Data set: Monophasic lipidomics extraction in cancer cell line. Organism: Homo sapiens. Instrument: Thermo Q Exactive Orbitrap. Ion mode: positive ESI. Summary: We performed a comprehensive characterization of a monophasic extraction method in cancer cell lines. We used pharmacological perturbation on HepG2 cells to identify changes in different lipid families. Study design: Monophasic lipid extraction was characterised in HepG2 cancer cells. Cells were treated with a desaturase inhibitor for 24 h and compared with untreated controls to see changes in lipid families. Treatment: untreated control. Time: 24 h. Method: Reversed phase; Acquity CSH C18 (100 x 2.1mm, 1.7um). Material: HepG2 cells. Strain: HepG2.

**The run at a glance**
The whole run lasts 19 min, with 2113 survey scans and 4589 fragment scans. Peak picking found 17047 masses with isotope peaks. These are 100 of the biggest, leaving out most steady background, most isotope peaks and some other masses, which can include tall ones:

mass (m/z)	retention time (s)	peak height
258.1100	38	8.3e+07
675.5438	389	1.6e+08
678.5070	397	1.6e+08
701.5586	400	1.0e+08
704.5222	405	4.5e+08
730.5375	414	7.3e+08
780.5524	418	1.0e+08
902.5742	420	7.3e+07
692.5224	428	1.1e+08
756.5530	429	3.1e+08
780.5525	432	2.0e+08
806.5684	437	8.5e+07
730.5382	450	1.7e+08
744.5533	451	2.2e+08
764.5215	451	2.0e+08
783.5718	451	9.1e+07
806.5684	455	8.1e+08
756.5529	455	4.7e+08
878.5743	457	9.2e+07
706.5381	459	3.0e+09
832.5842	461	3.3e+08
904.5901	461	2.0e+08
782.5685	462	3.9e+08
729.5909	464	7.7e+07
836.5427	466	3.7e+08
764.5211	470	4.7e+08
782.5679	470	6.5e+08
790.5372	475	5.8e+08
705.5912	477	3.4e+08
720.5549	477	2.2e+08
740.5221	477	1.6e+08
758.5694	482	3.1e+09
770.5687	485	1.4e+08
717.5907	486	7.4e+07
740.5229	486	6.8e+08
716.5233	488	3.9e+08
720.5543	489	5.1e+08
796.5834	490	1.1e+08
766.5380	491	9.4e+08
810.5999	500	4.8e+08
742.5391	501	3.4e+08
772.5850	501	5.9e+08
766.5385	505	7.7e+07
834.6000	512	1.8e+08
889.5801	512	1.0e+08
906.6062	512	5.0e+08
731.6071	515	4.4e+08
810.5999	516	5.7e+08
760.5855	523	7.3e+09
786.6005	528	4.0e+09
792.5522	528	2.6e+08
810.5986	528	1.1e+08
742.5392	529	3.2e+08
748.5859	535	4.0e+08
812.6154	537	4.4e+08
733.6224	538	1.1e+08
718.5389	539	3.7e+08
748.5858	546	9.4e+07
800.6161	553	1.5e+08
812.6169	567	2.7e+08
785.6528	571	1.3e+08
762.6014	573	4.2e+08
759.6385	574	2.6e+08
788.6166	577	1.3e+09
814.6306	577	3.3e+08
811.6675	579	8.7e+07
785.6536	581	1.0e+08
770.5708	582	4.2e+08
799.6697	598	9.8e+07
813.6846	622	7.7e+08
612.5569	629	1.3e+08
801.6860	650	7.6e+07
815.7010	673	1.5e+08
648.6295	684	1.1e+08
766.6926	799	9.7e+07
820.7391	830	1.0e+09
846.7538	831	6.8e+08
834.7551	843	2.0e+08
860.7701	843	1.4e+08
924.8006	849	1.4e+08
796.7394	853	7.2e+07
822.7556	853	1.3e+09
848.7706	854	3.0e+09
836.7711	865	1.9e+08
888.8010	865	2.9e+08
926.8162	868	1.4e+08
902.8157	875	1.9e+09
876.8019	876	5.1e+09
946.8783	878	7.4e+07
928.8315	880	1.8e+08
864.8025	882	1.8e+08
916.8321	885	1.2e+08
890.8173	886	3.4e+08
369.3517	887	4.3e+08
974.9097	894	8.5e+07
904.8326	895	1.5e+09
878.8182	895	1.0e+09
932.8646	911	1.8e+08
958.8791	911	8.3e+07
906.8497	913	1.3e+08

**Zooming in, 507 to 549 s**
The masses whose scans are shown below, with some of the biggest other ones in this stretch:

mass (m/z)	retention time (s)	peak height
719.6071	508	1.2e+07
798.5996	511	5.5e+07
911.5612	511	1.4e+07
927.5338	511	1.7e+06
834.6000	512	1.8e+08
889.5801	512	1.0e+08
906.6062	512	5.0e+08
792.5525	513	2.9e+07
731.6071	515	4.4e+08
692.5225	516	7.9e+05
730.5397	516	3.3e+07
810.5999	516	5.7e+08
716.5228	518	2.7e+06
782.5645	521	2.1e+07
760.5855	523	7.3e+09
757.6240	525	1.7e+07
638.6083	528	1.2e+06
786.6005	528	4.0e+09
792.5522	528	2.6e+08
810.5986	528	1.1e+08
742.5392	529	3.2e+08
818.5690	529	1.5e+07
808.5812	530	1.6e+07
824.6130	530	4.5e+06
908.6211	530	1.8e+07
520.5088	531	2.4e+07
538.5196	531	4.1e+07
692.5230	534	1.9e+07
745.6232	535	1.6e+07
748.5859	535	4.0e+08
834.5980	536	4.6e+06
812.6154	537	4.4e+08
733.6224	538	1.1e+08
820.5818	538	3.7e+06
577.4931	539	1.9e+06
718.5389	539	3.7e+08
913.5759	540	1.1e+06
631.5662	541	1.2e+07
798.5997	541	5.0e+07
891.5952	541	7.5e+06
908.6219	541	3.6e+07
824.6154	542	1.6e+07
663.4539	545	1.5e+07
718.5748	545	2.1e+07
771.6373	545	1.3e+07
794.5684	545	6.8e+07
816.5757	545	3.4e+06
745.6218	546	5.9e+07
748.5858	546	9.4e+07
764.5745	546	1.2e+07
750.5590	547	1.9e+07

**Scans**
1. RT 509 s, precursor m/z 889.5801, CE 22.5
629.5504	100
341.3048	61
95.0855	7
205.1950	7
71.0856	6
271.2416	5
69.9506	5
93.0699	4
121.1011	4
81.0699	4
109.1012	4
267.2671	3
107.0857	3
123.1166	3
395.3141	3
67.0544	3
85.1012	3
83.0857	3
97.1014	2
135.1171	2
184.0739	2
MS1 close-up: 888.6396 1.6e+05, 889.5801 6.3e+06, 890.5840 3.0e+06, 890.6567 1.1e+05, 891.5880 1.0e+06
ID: A weak lead: PI 38:3, C47H85O13P, [M+H]+.
Peak formulas, by exact mass:
71.0856 = C5H11+
81.0699 = C6H9+
93.0699 = C7H9+
95.0855 = C7H11+
121.1011 = C9H13+
205.1950 = C15H25+
271.2416 = C20H31+
341.3048 = C21H41O3+
629.5504 = C41H73O4+

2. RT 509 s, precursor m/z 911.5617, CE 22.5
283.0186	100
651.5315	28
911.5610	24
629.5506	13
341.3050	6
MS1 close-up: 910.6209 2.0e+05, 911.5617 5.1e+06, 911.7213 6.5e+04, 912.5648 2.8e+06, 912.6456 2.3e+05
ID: Appears at about the same time as scan 1, and together they fit one molecule, C47H85O13P, as [M+H]+ there and [M+Na]+ here. [M+Na]+ of PI 38:3, C47H85O13P.
Peak formulas, by exact mass:
283.0186 = C6H13NaO9P+
341.3050 = C21H41O3+
911.5610 = precursor

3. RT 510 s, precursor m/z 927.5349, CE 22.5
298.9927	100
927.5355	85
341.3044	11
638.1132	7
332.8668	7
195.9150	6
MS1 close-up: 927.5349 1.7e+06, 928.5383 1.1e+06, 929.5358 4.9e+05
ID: Elutes with scan 2, and together they fit one molecule, C47H85O13P, as [M+Na]+ there and [M+K]+ here. Likely the lipid PI 38:3 (C47H85O13P, [M+K]+). This ion alone may not settle the call.
Peak formulas, by exact mass:
298.9927 = C6H13KO9P+
341.3044 = C21H41O3+
927.5355 = precursor

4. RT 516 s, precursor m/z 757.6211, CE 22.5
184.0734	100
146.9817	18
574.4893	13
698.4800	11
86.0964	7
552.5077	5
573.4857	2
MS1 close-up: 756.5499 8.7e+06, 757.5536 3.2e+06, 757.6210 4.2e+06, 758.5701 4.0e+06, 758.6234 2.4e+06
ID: [M+H]+ of SM 38:2;O2, C43H85N2O6P.
Peak formulas, by exact mass:
86.0964 = C5H12N+
184.0734 = C5H15NO4P+

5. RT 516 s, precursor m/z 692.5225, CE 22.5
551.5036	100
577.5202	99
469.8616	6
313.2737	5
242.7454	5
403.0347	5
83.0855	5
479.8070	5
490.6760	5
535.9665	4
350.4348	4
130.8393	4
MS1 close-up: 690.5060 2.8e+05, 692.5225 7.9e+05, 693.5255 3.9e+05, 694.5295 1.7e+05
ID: Level 3: PE 32:0 | C37H74NO8P | [M+H]+. Only the total of carbons and double bonds is known.
Peak formulas, by exact mass:
83.0855 = C6H11+
313.2737 = C19H37O3+
551.5036 = C35H67O4+

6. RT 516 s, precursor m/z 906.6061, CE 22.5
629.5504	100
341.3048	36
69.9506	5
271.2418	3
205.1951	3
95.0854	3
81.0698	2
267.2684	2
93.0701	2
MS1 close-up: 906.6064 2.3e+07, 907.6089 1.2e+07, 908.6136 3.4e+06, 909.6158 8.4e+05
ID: Elutes with scan 2, and the two masses fit one molecule, C47H85O13P, as [M+Na]+ there and [M+NH4]+ here. [M+NH4]+ of PI 38:3, C47H85O13P (rule-based lipid annotation).
Peak formulas, by exact mass:
341.3048 = C21H41O3+
629.5504 = C41H73O4+

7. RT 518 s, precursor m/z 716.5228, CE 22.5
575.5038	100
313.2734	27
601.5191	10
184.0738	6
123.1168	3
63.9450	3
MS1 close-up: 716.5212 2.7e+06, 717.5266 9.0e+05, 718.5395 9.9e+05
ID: The ion is C39H75NO8P+. Class: Glycerophospholipids.
Peak formulas, by exact mass:
184.0738 = C5H15NO4P+
313.2734 = C19H37O3+
575.5038 = C37H67O4+

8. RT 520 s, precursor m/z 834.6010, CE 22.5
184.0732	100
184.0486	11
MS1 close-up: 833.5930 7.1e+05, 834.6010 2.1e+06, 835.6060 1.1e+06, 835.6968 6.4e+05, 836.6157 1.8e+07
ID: Level 3: PC 40:6 | C48H84NO8P | [M+H]+.
Peak formulas, by exact mass:
184.0732 = C5H15NO4P+

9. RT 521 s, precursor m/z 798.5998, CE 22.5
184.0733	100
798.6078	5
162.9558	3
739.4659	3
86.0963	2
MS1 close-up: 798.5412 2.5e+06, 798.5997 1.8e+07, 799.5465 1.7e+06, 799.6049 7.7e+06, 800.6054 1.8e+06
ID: Ion formula probably C45H85NO8P+.
Peak formulas, by exact mass:
184.0733 = C5H15NO4P+
798.6078 = precursor

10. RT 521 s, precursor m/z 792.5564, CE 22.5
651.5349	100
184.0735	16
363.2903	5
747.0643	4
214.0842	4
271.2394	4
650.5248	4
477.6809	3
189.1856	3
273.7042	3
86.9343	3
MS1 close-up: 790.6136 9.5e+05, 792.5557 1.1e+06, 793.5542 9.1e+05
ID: The ion is C45H79NO8P+. Class: Glycerophospholipids.
Peak formulas, by exact mass:
184.0735 = C5H15NO4P+
214.0842 = C6H17NO5P+
363.2903 = C23H39O3+
651.5349 = C43H71O4+

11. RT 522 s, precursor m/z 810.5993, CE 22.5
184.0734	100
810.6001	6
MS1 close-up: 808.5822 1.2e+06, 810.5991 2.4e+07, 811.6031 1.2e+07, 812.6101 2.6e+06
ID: [M+H]+ of PC 38:4, C46H84NO8P.
Peak formulas, by exact mass:
184.0734 = C5H15NO4P+
810.6001 = precursor

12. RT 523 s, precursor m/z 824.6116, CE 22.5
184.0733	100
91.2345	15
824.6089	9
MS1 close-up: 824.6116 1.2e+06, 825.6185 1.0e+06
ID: C47H87NO8P+; most likely C47H86NO8P as [M+H]+. No structure assigned. Class: Glycerophospholipids. A better scan would help confirm this.
Peak formulas, by exact mass:
184.0733 = C5H15NO4P+
824.6089 = precursor

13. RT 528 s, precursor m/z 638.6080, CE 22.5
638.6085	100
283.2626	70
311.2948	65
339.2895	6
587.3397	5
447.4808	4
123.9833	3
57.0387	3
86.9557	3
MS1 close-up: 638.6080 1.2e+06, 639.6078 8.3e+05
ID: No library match. Ranked ion formulas (unconfirmed): C40H80NO4+ 0.86. If C40H80NO4+: fragments: 339.2895 C21H39O3+, 311.2948 C20H39O2+, 283.2626 C18H35O2+.

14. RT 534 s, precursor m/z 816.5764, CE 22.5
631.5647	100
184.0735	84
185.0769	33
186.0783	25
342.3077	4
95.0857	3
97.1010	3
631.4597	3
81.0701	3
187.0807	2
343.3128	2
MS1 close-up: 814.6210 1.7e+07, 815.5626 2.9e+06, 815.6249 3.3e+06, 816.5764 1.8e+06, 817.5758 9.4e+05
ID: Fragments are those of a phosphatidylserine. Mass fits PS 38:2, C44H82NO10P, as [M+H]+.
Peak formulas, by exact mass:
631.5647 = C41H75O4+

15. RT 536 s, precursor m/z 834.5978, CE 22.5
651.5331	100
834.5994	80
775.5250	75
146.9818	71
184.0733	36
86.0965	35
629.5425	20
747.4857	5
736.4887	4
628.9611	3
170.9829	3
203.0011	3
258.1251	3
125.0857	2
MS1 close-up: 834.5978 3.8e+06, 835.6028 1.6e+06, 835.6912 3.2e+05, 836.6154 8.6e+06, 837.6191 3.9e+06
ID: Ion formula probably C46H86NNaO8P+. Class: Glycerophospholipids.
Peak formulas, by exact mass:
86.0965 = C5H12N+
146.9818 = C2H5NaO4P+
775.5250 = C43H77NaO8P+
834.5994 = precursor

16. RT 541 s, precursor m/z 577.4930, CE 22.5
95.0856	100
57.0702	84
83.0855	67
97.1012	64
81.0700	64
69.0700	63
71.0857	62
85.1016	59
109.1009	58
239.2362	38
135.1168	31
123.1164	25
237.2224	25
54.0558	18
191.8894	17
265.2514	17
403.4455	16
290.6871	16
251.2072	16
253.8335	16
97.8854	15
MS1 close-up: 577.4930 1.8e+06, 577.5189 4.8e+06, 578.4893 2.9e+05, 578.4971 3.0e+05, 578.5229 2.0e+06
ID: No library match. Ranked ion formulas (unconfirmed): C35H65N2O4+ 0.38. Fragments with one fitting formula: 135.1168 C10H15+, 123.1164 C9H15+, 109.1009 C8H13+, 97.1012 C7H13+, 95.0856 C7H11+, 85.1016 C6H13+, 83.0855 C6H11+, 81.0700 C6H9+, 71.0857 C5H11+, 69.0700 C5H9+, 57.0702 C4H9+. The spectrum may be mixed.

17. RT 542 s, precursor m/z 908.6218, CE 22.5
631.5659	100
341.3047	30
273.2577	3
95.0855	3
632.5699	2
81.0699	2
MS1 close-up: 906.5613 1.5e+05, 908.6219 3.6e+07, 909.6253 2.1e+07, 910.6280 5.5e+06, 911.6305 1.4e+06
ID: phosphatidylinositol; PI 38:2; C47H87O13P; [M+NH4]+.
Peak formulas, by exact mass:
341.3047 = C21H41O3+
631.5659 = C41H75O4+

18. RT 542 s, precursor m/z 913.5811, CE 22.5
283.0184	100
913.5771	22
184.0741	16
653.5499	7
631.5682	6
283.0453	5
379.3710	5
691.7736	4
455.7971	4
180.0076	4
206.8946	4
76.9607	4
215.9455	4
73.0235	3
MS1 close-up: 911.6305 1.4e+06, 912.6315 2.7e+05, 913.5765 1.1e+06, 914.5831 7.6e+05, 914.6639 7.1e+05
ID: Elutes with scan 17, and together they fit one molecule, C47H87O13P, as [M+NH4]+ there and [M+Na]+ here. A weak lead: PI 38:2, C47H87O13P, [M+Na]+. This ion alone may not settle the call.
Peak formulas, by exact mass:
283.0184 = C6H13NaO9P+
283.0453 = C12H11O8+
631.5682 = C41H75O4+
913.5771 = precursor

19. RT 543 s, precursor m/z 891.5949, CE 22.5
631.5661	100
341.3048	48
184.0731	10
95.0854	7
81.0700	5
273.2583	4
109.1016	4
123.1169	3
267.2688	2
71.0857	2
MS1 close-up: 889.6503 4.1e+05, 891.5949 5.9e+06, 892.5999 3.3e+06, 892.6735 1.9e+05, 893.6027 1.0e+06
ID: Comes out with scan 17, and the two masses fit one molecule, C47H87O13P, as [M+NH4]+ there and [M+H]+ here. A weak lead: PI 38:2, C47H87O13P, [M+H]+.
Peak formulas, by exact mass:
81.0700 = C6H9+
95.0854 = C7H11+
273.2583 = C20H33+
341.3048 = C21H41O3+
631.5661 = C41H75O4+

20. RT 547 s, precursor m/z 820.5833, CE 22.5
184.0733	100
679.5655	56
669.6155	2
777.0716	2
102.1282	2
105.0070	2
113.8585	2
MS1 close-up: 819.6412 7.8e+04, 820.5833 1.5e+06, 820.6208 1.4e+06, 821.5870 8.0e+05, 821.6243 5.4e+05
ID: Ion formula probably C47H83NO8P+.
Peak formulas, by exact mass:
184.0733 = C5H15NO4P+
679.5655 = C45H75O4+

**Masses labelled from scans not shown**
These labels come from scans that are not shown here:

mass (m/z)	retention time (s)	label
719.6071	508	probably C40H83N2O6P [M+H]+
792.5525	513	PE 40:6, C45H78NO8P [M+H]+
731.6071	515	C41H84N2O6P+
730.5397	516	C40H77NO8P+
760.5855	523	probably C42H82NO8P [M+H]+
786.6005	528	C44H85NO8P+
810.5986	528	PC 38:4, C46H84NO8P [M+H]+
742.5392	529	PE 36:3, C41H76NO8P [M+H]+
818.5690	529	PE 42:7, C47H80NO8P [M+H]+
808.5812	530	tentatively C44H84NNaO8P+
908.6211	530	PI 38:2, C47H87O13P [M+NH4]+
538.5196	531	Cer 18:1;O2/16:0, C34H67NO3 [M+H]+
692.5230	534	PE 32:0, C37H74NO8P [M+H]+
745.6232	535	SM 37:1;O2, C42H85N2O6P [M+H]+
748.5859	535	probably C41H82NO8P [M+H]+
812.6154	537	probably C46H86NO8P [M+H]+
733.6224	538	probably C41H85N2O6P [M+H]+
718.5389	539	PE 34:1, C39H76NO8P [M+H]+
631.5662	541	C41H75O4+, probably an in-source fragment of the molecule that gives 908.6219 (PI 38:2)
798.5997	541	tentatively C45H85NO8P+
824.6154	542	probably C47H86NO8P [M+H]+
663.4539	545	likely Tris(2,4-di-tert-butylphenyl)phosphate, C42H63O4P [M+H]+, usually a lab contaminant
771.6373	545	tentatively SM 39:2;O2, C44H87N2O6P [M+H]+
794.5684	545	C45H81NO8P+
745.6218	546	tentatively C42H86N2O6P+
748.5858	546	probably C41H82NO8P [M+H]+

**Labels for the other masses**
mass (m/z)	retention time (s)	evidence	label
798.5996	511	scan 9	tentatively C45H85NO8P+
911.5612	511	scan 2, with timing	probably [M+Na]+ of the molecule that gives 906.6062 (PI 38:3)
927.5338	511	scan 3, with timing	probably [M+K]+ of the molecule that gives 906.6062 (PI 38:3)
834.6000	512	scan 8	PC 40:6, C48H84NO8P [M+H]+
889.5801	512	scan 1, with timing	probably [M+H]+ of the molecule that gives 906.6062 (PI 38:3)
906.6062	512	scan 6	PI 38:3, C47H85O13P [M+NH4]+
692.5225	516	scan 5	PE 32:0, C37H74NO8P [M+H]+
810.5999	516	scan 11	PC 38:4, C46H84NO8P [M+H]+
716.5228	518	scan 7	C39H75NO8P+
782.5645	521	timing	probably [M+Na]+ of the molecule that gives 760.5855 (C42H82NO8P)
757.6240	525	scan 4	SM 38:2;O2, C43H85N2O6P [M+H]+
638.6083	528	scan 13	unknown
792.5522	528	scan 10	C45H79NO8P+
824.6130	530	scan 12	probably C47H86NO8P [M+H]+
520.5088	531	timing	probably [M+H-H2O]+ of the molecule that gives 538.5196 (Cer 18:1;O2/16:0)
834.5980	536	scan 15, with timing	probably [M+Na]+ of the molecule that gives 812.6154 (C46H86NO8P)
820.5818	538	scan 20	tentatively C47H83NO8P+
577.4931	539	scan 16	unknown
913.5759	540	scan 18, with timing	probably [M+Na]+ of the molecule that gives 908.6219 (PI 38:2)
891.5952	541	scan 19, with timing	probably [M+H]+ of the molecule that gives 908.6219 (PI 38:2)
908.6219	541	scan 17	PI 38:2, C47H87O13P [M+NH4]+
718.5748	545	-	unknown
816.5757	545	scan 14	PS 38:2, C44H82NO10P [M+H]+
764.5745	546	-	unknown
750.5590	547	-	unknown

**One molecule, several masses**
- At 512 s, 4 masses probably come from one molecule, PI 38:3 (C47H85O13P): 906.6062 [M+NH4]+, 889.5801 [M+H]+, 911.5612 [M+Na]+ and 927.5338 [M+K]+.
- At 523 s, 2 masses probably come from one molecule, C42H82NO8P: 760.5855 [M+H]+ and 782.5645 [M+Na]+.
- At 531 s, 2 masses probably come from one molecule, Cer 18:1;O2/16:0 (C34H67NO3): 538.5196 [M+H]+ and 520.5088 [M+H-H2O]+.
- At 537 s, 2 masses probably come from one molecule, C46H86NO8P: 812.6154 [M+H]+ and 834.5980 [M+Na]+.
- At 541 s, 4 masses probably come from one molecule, PI 38:2 (C47H87O13P): 908.6219 [M+NH4]+, 891.5952 [M+H]+, 913.5759 [M+Na]+ and 631.5662 fragment.